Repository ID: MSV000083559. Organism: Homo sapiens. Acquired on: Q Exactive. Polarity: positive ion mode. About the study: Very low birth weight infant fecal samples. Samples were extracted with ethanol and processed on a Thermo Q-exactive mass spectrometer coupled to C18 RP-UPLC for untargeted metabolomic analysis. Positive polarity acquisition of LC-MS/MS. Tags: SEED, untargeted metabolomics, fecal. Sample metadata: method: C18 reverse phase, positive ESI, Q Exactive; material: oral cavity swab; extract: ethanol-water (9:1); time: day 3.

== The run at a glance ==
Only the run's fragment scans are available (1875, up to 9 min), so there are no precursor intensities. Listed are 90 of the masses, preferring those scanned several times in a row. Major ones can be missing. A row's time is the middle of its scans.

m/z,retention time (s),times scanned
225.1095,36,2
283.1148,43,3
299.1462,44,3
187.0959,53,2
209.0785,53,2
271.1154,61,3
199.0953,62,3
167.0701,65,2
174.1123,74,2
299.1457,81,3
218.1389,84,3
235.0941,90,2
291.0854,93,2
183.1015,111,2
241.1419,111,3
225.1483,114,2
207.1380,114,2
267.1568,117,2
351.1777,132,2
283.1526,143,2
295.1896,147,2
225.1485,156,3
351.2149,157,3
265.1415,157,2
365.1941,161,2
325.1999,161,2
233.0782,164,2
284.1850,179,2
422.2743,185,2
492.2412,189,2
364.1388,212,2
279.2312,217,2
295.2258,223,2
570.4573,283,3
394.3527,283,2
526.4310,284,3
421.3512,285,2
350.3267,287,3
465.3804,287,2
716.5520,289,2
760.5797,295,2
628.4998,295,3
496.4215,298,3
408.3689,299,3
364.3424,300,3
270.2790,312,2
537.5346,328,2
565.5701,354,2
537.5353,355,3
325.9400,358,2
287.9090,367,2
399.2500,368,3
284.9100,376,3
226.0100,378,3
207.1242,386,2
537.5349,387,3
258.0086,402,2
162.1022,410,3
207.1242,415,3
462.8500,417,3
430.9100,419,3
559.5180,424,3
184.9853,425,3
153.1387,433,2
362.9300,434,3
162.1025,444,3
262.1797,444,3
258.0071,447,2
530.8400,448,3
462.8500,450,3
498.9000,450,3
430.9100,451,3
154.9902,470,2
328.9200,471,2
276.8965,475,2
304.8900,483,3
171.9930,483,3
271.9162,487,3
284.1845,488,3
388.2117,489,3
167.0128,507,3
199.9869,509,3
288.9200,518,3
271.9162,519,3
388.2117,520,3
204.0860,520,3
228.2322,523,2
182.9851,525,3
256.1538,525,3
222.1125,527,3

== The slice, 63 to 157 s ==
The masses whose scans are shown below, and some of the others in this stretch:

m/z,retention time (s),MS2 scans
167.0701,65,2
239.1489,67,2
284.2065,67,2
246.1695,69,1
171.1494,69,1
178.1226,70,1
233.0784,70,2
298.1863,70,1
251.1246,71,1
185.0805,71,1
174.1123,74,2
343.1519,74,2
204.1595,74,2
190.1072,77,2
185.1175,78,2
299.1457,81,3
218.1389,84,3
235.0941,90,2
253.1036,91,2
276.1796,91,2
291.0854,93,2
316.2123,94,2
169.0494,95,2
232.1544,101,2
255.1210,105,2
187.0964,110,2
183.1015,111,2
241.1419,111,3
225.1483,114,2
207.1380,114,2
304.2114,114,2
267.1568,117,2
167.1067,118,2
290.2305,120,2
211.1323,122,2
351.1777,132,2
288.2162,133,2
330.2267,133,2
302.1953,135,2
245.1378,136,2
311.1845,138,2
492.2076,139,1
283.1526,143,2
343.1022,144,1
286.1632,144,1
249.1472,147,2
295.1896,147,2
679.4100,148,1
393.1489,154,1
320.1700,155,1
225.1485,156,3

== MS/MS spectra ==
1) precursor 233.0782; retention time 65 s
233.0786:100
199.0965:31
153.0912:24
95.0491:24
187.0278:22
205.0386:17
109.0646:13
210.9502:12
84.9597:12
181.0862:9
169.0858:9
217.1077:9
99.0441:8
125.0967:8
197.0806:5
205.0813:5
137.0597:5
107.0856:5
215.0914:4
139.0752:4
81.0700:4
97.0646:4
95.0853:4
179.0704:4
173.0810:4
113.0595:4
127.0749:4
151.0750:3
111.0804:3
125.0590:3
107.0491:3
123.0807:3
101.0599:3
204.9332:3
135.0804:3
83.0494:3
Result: Ion formula probably C11H14NaO4+. This scan alone may not settle the call. (p = 0.87).
Peak formulas, by exact mass:
- 81.0700 C6H9+
- 83.0494 C5H7O+
- 95.0491 C6H7O+
- 95.0853 C7H11+
- 97.0646 C6H9O+
- 99.0441 C5H7O2+
- 101.0599 C5H9O2+
- 107.0491 C7H7O+
- 107.0856 C8H11+
- 109.0646 C7H9O+
- 111.0804 C7H11O+
- 113.0595 C6H9O2+
- 123.0807 C8H11O+
- 125.0590 C7H9O2+
- 125.0967 C8H13O+
- 127.0749 C7H11O2+
- 135.0804 C9H11O+ (loss of C2H3NaO3)
- 137.0597 C8H9O2+ (loss of C3H5NaO2)
- 139.0752 C8H11O2+ (loss of C3H3NaO2)
- 151.0750 C9H11O2+ (loss of C2H3NaO2)
- 153.0912 C9H13O2+ (loss of C2HNaO2)
- 169.0858 C9H13O3+ (loss of C2HNaO)
- 173.0810 C8H13O4+ (loss of C3HNa)
- 179.0704 C10H11O3+ (loss of CH3NaO)
- 181.0862 C10H13O3+ (loss of CHNaO)
- 197.0806 C10H13O4+ (loss of CHNa)
- 233.0786 C11H14NaO4+ precursor

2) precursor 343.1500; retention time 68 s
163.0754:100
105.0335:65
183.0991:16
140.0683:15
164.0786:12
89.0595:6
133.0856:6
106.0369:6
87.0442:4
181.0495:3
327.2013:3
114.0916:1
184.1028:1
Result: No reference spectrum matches. Ranked ion formulas (unconfirmed): C15H23N2O7+, score 0.44. Small ions: 89.0595 C4H9O2+.

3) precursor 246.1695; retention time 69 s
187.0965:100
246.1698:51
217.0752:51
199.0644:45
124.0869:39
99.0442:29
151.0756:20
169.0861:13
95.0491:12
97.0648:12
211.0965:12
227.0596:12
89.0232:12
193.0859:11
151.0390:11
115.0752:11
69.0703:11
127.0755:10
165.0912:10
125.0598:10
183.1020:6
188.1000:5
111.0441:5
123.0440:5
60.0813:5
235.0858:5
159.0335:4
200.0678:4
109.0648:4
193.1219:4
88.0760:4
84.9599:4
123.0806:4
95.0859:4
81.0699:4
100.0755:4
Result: C12H24NO4+; most likely C12H24NO4 as [M]+. No structure assigned. (p = 0.77).
Peak formulas, by exact mass:
- 60.0813 C3H10N+
- 69.0703 C5H9+
- 88.0760 C4H10NO+
- 89.0232 C3H5O3+
- 95.0491 C6H7O+
- 95.0859 C7H11+
- 97.0648 C6H9O+
- 99.0442 C5H7O2+
- 109.0648 C7H9O+
- 111.0441 C6H7O2+
- 115.0752 C6H11O2+
- 123.0440 C7H7O2+
- 123.0806 C8H11O+
- 125.0598 C7H9O2+
- 127.0755 C7H11O2+
- 151.0756 C9H11O2+
- 165.0912 C10H13O2+
- 169.0861 C9H13O3+
- 183.1020 C10H15O3+
- 187.0965 C9H15O4+ (loss of C3H9N)
- 193.1219 C12H17O2+ (loss of 2 H2O + NH3)
- 246.1698 C12H24NO4+ precursor
Possible structures for C12H24NO4 [M]+ (probability):
- 2-(6-carboxyhexanoyloxy)ethyl-trimethylazanium, C[N+](C)(C)CCOC(=O)CCCCCC(=O)O (in silico), p=12%
- something else, p=88%

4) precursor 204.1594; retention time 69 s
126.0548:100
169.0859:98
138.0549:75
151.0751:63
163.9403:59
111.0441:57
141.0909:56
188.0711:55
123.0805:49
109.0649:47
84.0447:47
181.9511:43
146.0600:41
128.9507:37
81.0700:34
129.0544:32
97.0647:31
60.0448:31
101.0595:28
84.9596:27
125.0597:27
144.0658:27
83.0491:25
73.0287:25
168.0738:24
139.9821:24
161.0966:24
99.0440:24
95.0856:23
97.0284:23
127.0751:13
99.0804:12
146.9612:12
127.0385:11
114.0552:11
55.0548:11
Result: The ion is C10H22NO3+. This scan alone may not settle the call. Some main peaks are unassigned, so the spectrum may be mixed.

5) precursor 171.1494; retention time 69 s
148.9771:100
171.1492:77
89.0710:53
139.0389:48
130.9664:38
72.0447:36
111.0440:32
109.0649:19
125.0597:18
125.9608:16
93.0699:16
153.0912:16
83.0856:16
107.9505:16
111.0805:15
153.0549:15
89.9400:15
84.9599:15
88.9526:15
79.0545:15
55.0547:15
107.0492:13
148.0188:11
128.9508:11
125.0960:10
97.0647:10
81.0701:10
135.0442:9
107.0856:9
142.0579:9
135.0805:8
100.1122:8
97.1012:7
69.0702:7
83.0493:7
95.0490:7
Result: Ion formula probably C9H19N2O+. This scan alone may not settle the call. Some main peaks are unassigned, so the spectrum may be mixed.

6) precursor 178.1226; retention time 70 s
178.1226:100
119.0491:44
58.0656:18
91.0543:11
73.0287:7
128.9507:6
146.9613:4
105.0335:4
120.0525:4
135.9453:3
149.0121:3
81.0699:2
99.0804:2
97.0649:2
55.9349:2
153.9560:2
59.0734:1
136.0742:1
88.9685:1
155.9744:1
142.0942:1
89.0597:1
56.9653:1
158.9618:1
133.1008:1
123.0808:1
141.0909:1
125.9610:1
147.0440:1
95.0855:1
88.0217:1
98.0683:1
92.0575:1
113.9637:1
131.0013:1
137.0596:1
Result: C11H16NO+; most likely C11H16NO as [M]+. No structure assigned. (p = 0.83).
Peak formulas, by exact mass:
- 58.0656 C3H8N+
- 81.0699 C6H9+ (loss of C5H7NO)
- 91.0543 C7H7+ (loss of C4H9NO)
- 99.0804 C6H11O+ (loss of C5H5N)
- 105.0335 C7H5O+ (loss of C4H11N)
- 119.0491 C8H7O+ (loss of C3H9N)
- 178.1226 C11H16NO+ precursor
Possible structures for C11H16NO [M]+ (probability):
- trimethyl(phenacyl)azanium, C[N+](C)(C)CC(=O)c1ccccc1, p=52%
- something else, p=48%

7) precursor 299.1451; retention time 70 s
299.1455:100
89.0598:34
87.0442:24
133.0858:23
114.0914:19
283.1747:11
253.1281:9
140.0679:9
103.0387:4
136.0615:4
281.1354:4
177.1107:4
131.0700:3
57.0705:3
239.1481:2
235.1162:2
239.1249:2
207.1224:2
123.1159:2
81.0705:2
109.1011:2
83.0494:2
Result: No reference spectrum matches. Ranked ion formulas (unconfirmed): C10H23N2O8+, score 0.78. The first would be C10H22N2O8 as [M+H]+. Assuming C10H23N2O8+: fragment formulas: 281.1354 C10H21N2O7+, 207.1224 C9H19O5+, 133.0858 C6H13O3+, 131.0700 C6H11O3+, 123.1159 C9H15+, 114.0914 C6H12NO+, 109.1011 C8H13+, 103.0387 C4H7O3+, 89.0598 C4H9O2+, 87.0442 C4H7O2+, 83.0494 C5H7O+, 81.0705 C6H9+, 57.0705 C4H9+. Mass differences fit H2O to 281.1354.

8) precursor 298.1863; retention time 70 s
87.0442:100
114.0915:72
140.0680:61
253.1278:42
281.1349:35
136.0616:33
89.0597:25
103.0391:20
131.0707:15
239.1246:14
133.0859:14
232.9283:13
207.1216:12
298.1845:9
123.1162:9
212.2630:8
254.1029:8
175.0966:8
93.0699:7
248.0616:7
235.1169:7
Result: The ion is C12H28NO7+. This scan alone may not settle the call. (p = 0.93).
Peak formulas, by exact mass:
- 87.0442 C4H7O2+
- 89.0597 C4H9O2+
- 93.0699 C7H9+
- 103.0391 C4H7O3+
- 123.1162 C9H15+
- 131.0707 C6H11O3+
- 133.0859 C6H13O3+
- 235.1169 C10H19O6+
- 253.1278 C10H21O7+ (loss of C2H7N)
- 298.1845 C12H28NO7+ precursor

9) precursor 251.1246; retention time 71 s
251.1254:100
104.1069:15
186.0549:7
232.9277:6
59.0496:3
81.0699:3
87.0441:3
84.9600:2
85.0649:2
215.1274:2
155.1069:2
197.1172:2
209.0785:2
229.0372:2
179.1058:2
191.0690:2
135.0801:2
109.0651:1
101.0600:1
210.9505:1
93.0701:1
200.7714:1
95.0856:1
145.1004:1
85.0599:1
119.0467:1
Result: Ion formula probably C12H20NaO4+. This ion alone may not settle the call.

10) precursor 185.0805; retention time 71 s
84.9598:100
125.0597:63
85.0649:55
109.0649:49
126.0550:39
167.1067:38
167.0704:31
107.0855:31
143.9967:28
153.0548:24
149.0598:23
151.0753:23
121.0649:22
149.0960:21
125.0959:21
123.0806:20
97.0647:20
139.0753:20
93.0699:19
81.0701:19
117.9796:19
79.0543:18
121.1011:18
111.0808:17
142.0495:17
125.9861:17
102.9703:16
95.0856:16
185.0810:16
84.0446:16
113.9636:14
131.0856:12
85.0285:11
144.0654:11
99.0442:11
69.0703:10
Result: C9H13O4+; most likely C9H12O4 as [M+H]+. No structure assigned. (p = 0.79).
Peak formulas, by exact mass:
- 69.0703 C5H9+
- 79.0543 C6H7+
- 81.0701 C6H9+
- 85.0285 C4H5O2+
- 85.0649 C5H9O+
- 93.0699 C7H9+ (loss of C2H4O4)
- 95.0856 C7H11+ (loss of C2H2O4)
- 97.0647 C6H9O+ (loss of C3H4O3)
- 99.0442 C5H7O2+ (loss of C4H6O2)
- 107.0855 C8H11+ (loss of CH2O4)
- 109.0649 C7H9O+ (loss of C2H4O3)
- 111.0808 C7H11O+ (loss of C2H2O3)
- 121.0649 C8H9O+ (loss of CH2O2 + H2O)
- 123.0806 C8H11O+ (loss of CH2O3)
- 125.0597 C7H9O2+ (loss of C2H4O2)
- 139.0753 C8H11O2+ (loss of CH2O2)
- 149.0598 C9H9O2+ (loss of 2 H2O)
- 153.0548 C8H9O3+ (loss of CH4O)
- 167.0704 C9H11O3+ (loss of H2O)
- 185.0810 C9H13O4+ precursor

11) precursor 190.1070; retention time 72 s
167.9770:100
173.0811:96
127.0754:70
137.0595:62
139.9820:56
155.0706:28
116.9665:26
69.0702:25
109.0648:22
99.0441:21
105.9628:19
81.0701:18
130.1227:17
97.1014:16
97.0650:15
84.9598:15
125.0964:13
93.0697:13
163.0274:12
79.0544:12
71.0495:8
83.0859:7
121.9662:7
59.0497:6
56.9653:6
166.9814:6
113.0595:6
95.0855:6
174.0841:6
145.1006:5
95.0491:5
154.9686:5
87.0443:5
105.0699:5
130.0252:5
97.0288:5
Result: C8H16NO4+; most likely C8H12O4 as [M+NH4]+. No structure assigned. (p = 0.97).
Peak formulas, by exact mass:
- 59.0497 C3H7O+
- 69.0702 C5H9+
- 71.0495 C4H7O+
- 79.0544 C6H7+
- 81.0701 C6H9+
- 83.0859 C6H11+
- 87.0443 C4H7O2+
- 93.0697 C7H9+
- 95.0491 C6H7O+
- 95.0855 C7H11+ (loss of CH5NO4)
- 97.0288 C5H5O2+
- 97.0650 C6H9O+ (loss of C2H7NO3)
- 97.1014 C7H13+ (loss of CH3NO4)
- 99.0441 C5H7O2+ (loss of C3H9NO2)
- 109.0648 C7H9O+
- 113.0595 C6H9O2+ (loss of C2H7NO2)
- 127.0754 C7H11O2+ (loss of CH5NO2)
- 137.0595 C8H9O2+ (loss of 2 H2O + NH3)
- 155.0706 C8H11O3+ (loss of H2O + NH3)
- 173.0811 C8H13O4+ (loss of NH3)

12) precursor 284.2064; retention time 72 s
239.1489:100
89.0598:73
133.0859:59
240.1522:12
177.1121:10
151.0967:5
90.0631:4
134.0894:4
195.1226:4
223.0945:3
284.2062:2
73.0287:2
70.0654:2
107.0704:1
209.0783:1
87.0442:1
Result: Tentatively 3,6,9,12,15-Pentaoxaheptadecan-1-ol, CCOCCOCCOCCOCCOCCO (C12H26O6, [M+NH4]+). (p = 0.55). Likely class: Organooxygen compounds.
Peak formulas, by exact mass:
- 89.0598 C4H9O2+
- 133.0859 C6H13O3+
- 151.0967 C6H15O4+
- 239.1489 C10H23O6+ (loss of C2H7N)
- 284.2062 C12H30NO6+ precursor
Possible structures for C12H26O6 [M+NH4]+ (probability):
- 3,6,9,12,15-Pentaoxaheptadecan-1-ol, CCOCCOCCOCCOCCOCCO, p=55%
- something else, p=45%

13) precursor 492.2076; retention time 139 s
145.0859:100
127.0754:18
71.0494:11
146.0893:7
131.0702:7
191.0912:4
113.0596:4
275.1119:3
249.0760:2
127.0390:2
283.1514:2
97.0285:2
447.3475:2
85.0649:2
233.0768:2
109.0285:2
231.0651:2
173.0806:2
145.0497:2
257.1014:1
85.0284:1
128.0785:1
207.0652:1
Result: C21H34NO12+; most likely C21H30O12 as [M+NH4]+. No structure assigned. (p = 0.92).
Peak formulas, by exact mass:
- 71.0494 C4H7O+
- 127.0754 C7H11O2+
- 131.0702 C6H11O3+
- 145.0859 C7H13O3+
- 191.0912 C8H15O5+

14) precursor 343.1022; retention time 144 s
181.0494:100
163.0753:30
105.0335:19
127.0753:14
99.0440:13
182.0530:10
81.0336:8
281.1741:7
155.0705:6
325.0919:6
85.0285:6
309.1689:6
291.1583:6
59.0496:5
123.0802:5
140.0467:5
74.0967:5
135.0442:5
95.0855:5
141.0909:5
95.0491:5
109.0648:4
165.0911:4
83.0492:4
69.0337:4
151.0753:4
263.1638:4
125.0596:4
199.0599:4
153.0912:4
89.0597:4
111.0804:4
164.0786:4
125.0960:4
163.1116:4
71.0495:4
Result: Ion formula probably C15H19O9+. (p = 0.67).
Peak formulas, by exact mass:
- 59.0496 C3H7O+
- 69.0337 C4H5O+
- 81.0336 C5H5O+
- 83.0492 C5H7O+
- 85.0285 C4H5O2+
- 95.0491 C6H7O+
- 95.0855 C7H11+
- 99.0440 C5H7O2+
- 105.0335 C7H5O+
- 109.0648 C7H9O+
- 123.0802 C8H11O+
- 125.0596 C7H9O2+
- 127.0753 C7H11O2+
- 135.0442 C8H7O2+
- 141.0909 C8H13O2+
- 151.0753 C9H11O2+
- 155.0705 C8H11O3+
- 163.0753 C10H11O2+
- 165.0911 C10H13O2+
- 181.0494 C9H9O4+
- 325.0919 C15H17O8+ (loss of H2O)
Possible structures (probability):
- COc1cc(C(=O)OCC2OC(O)C(O)C(O)C2O)cc(OC)c1O as [M+H-H2O]+, p=44%
- Benzoic acid + 1O, 2MeO, O-Hex, COc1cc(C(=O)OC2OC(CO)C(O)C(O)C2O)cc(OC)c1O as [M+H-H2O]+, p=5%
- COc1cc2cc(OC)c1OC1OC(COC2=O)C(O)C(O)C1O as [M+H]+, p=3%
- something else, p=48%

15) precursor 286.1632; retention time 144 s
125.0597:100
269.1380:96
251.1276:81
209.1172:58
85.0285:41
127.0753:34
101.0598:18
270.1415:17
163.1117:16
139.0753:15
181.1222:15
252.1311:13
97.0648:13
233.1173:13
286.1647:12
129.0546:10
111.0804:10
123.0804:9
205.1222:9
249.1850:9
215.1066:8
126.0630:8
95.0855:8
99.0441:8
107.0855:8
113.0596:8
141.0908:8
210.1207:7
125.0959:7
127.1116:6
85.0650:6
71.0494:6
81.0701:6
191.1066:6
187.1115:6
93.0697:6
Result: Level 3: CAR 7:2;O | C14H23NO5 | [M+H]+. The places of the oxygens and of any double bond are not determined.
Peak formulas, by exact mass:
- 71.0494 C4H7O+
- 81.0701 C6H9+
- 85.0285 C4H5O2+
- 85.0650 C5H9O+
- 93.0697 C7H9+
- 95.0855 C7H11+
- 97.0648 C6H9O+
- 99.0441 C5H7O2+
- 101.0598 C5H9O2+
- 107.0855 C8H11+
- 111.0804 C7H11O+
- 113.0596 C6H9O2+
- 123.0804 C8H11O+
- 125.0597 C7H9O2+
- 125.0959 C8H13O+
- 127.0753 C7H11O2+
- 127.1116 C8H15O+
- 129.0546 C6H9O3+
- 139.0753 C8H11O2+
- 141.0908 C8H13O2+
- 163.1117 C11H15O+
- 181.1222 C11H17O2+
- 187.1115 C13H15O+
- 191.1066 C12H15O2+
- 205.1222 C13H17O2+
- 209.1172 C12H17O3+ (loss of C2H7NO2)
- 215.1066 C14H15O2+
- 233.1173 C14H17O3+ (loss of 2 H2O + NH3)
- 251.1276 C14H19O4+ (loss of H2O + NH3)
- 269.1380 C14H21O5+ (loss of NH3)
- 286.1647 C14H24NO5+ precursor

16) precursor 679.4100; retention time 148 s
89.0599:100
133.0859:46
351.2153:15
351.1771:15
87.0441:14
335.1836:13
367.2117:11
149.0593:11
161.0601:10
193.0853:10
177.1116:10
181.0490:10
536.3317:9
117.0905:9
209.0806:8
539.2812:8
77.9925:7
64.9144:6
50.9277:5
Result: Likely HO-PEG15-OH, OCCOCCOCCOCCOCCOCCOCCOCCOCCOCCOCCOCCOCCOCCOCCO (C30H62O16, [M+H]+). (p = 0.83). Likely class: Organooxygen compounds.
Peak formulas, by exact mass:
- 87.0441 C4H7O2+
- 89.0599 C4H9O2+ (*CCOCCO)
- 117.0905 C6H13O2+
- 133.0859 C6H13O3+ (*CCOCCOCCO)
- 149.0593 C9H9O2+
- 161.0601 C10H9O2+
- 177.1116 C8H17O4+ (*CCOCCOCCOCCO)
- 181.0490 C9H9O4+
- 193.0853 C11H13O3+
- 209.0806 C11H13O4+
- 351.2153 C20H31O5+
- 367.2117 C20H31O6+
Possible structures for C30H62O16 [M+H]+ (probability):
- HO-PEG15-OH, OCCOCCOCCOCCOCCOCCOCCOCCOCCOCCOCCOCCOCCOCCOCCO, p=83%
- something else, p=17%

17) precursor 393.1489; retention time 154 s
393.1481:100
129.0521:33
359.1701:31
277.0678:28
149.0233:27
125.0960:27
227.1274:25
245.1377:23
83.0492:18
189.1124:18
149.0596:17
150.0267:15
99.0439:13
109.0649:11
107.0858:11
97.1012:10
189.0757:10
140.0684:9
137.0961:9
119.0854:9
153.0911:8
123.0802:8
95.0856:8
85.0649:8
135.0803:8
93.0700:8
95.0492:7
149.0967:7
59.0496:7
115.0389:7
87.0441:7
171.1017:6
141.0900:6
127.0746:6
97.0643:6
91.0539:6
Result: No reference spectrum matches. Formula: undetermined. Small ions: 171.1017 C9H15O3+, 149.0967 C10H13O+, 137.0961 C9H13O+, 135.0803 C9H11O+, 125.0960 C8H13O+, 123.0802 C8H11O+, 119.0854 C9H11+, 115.0389 C5H7O3+, 109.0649 C7H9O+, 107.0858 C8H11+, 99.0439 C5H7O2+, 97.1012 C7H13+, 95.0856 C7H11+, 95.0492 C6H7O+, 93.0700 C7H9+, 91.0539 C7H7+, 87.0441 C4H7O2+, 85.0649 C5H9O+, 83.0492 C5H7O+, 59.0496 C3H7O+. Possible markers: 91.0539 (benzyl or tropylium).

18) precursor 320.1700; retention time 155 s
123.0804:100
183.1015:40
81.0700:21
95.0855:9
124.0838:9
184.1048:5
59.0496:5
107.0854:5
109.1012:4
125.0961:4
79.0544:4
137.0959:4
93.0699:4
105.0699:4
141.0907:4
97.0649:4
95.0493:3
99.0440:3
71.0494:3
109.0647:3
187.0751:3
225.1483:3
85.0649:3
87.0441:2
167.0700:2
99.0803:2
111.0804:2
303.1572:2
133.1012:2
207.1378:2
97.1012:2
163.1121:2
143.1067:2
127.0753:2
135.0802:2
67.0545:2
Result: C14H26NO7+; most likely C14H22O7 as [M+NH4]+. No structure assigned. (p = 0.99).
Peak formulas, by exact mass:
- 59.0496 C3H7O+
- 79.0544 C6H7+
- 81.0700 C6H9+
- 95.0855 C7H11+
- 107.0854 C8H11+
- 109.1012 C8H13+
- 123.0804 C8H11O+
- 125.0961 C8H13O+
- 137.0959 C9H13O+
- 183.1015 C10H15O3+
Possible structures for C14H22O7 [M+NH4]+ (probability):
- (3,4-diacetyloxy-5,6-dimethyloxan-2-yl)methyl acetate, CC(=O)OCC1OC(C)C(C)C(OC(C)=O)C1OC(C)=O, p=10%
- CC(=O)OCC1OC(C)C(OC(C)=O)C(OC(C)=O)C1C, p=3%
- something else, p=87%

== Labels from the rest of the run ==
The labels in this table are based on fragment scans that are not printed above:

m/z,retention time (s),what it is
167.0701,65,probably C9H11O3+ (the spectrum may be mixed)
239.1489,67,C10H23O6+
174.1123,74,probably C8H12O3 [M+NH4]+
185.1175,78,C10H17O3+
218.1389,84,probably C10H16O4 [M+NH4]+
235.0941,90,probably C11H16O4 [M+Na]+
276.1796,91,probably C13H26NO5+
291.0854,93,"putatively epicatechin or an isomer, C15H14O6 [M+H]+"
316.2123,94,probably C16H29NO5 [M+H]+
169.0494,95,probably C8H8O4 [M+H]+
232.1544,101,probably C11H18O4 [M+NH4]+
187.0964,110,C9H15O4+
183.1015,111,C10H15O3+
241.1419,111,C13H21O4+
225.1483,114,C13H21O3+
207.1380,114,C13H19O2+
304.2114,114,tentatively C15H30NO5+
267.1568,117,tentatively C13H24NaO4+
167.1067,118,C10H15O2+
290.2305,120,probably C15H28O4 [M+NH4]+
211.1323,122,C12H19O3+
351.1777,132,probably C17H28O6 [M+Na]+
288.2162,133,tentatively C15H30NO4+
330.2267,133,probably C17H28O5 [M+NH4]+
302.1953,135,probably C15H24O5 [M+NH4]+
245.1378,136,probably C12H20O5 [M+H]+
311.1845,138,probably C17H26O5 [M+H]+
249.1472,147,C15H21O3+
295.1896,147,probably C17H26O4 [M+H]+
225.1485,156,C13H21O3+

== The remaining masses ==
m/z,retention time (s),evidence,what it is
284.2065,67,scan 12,"tentatively 3,6,9,12,15-Pentaoxaheptadecan-1-ol, C12H26O6 [M+NH4]+, usually a lab contaminant"
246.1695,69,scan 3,probably C12H24NO4 [M]+
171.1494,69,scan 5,tentatively C9H19N2O+ (the spectrum may be mixed)
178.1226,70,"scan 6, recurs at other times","probably C11H16NO [M]+ (perhaps background, or a peak's tail)"
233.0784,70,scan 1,tentatively C11H14NaO4+
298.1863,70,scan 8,probably C12H28NO7+
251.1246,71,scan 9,tentatively C12H20NaO4+
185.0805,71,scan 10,probably C9H12O4 [M+H]+
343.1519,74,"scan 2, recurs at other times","not assigned (perhaps background, or a peak's tail)"
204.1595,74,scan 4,probably C10H22NO3+ (the spectrum may be mixed)
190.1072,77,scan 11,probably C8H12O4 [M+NH4]+
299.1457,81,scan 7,not assigned
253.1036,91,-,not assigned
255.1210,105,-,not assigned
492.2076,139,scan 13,probably C21H30O12 [M+NH4]+
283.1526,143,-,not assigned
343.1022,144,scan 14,tentatively C15H19O9+
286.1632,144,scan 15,"CAR 7:2;O, C14H23NO5 [M+H]+"
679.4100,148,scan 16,"likely HO-PEG15-OH, C30H62O16 [M+H]+, usually a lab contaminant"
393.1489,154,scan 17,not assigned
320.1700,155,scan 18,probably C14H22O7 [M+NH4]+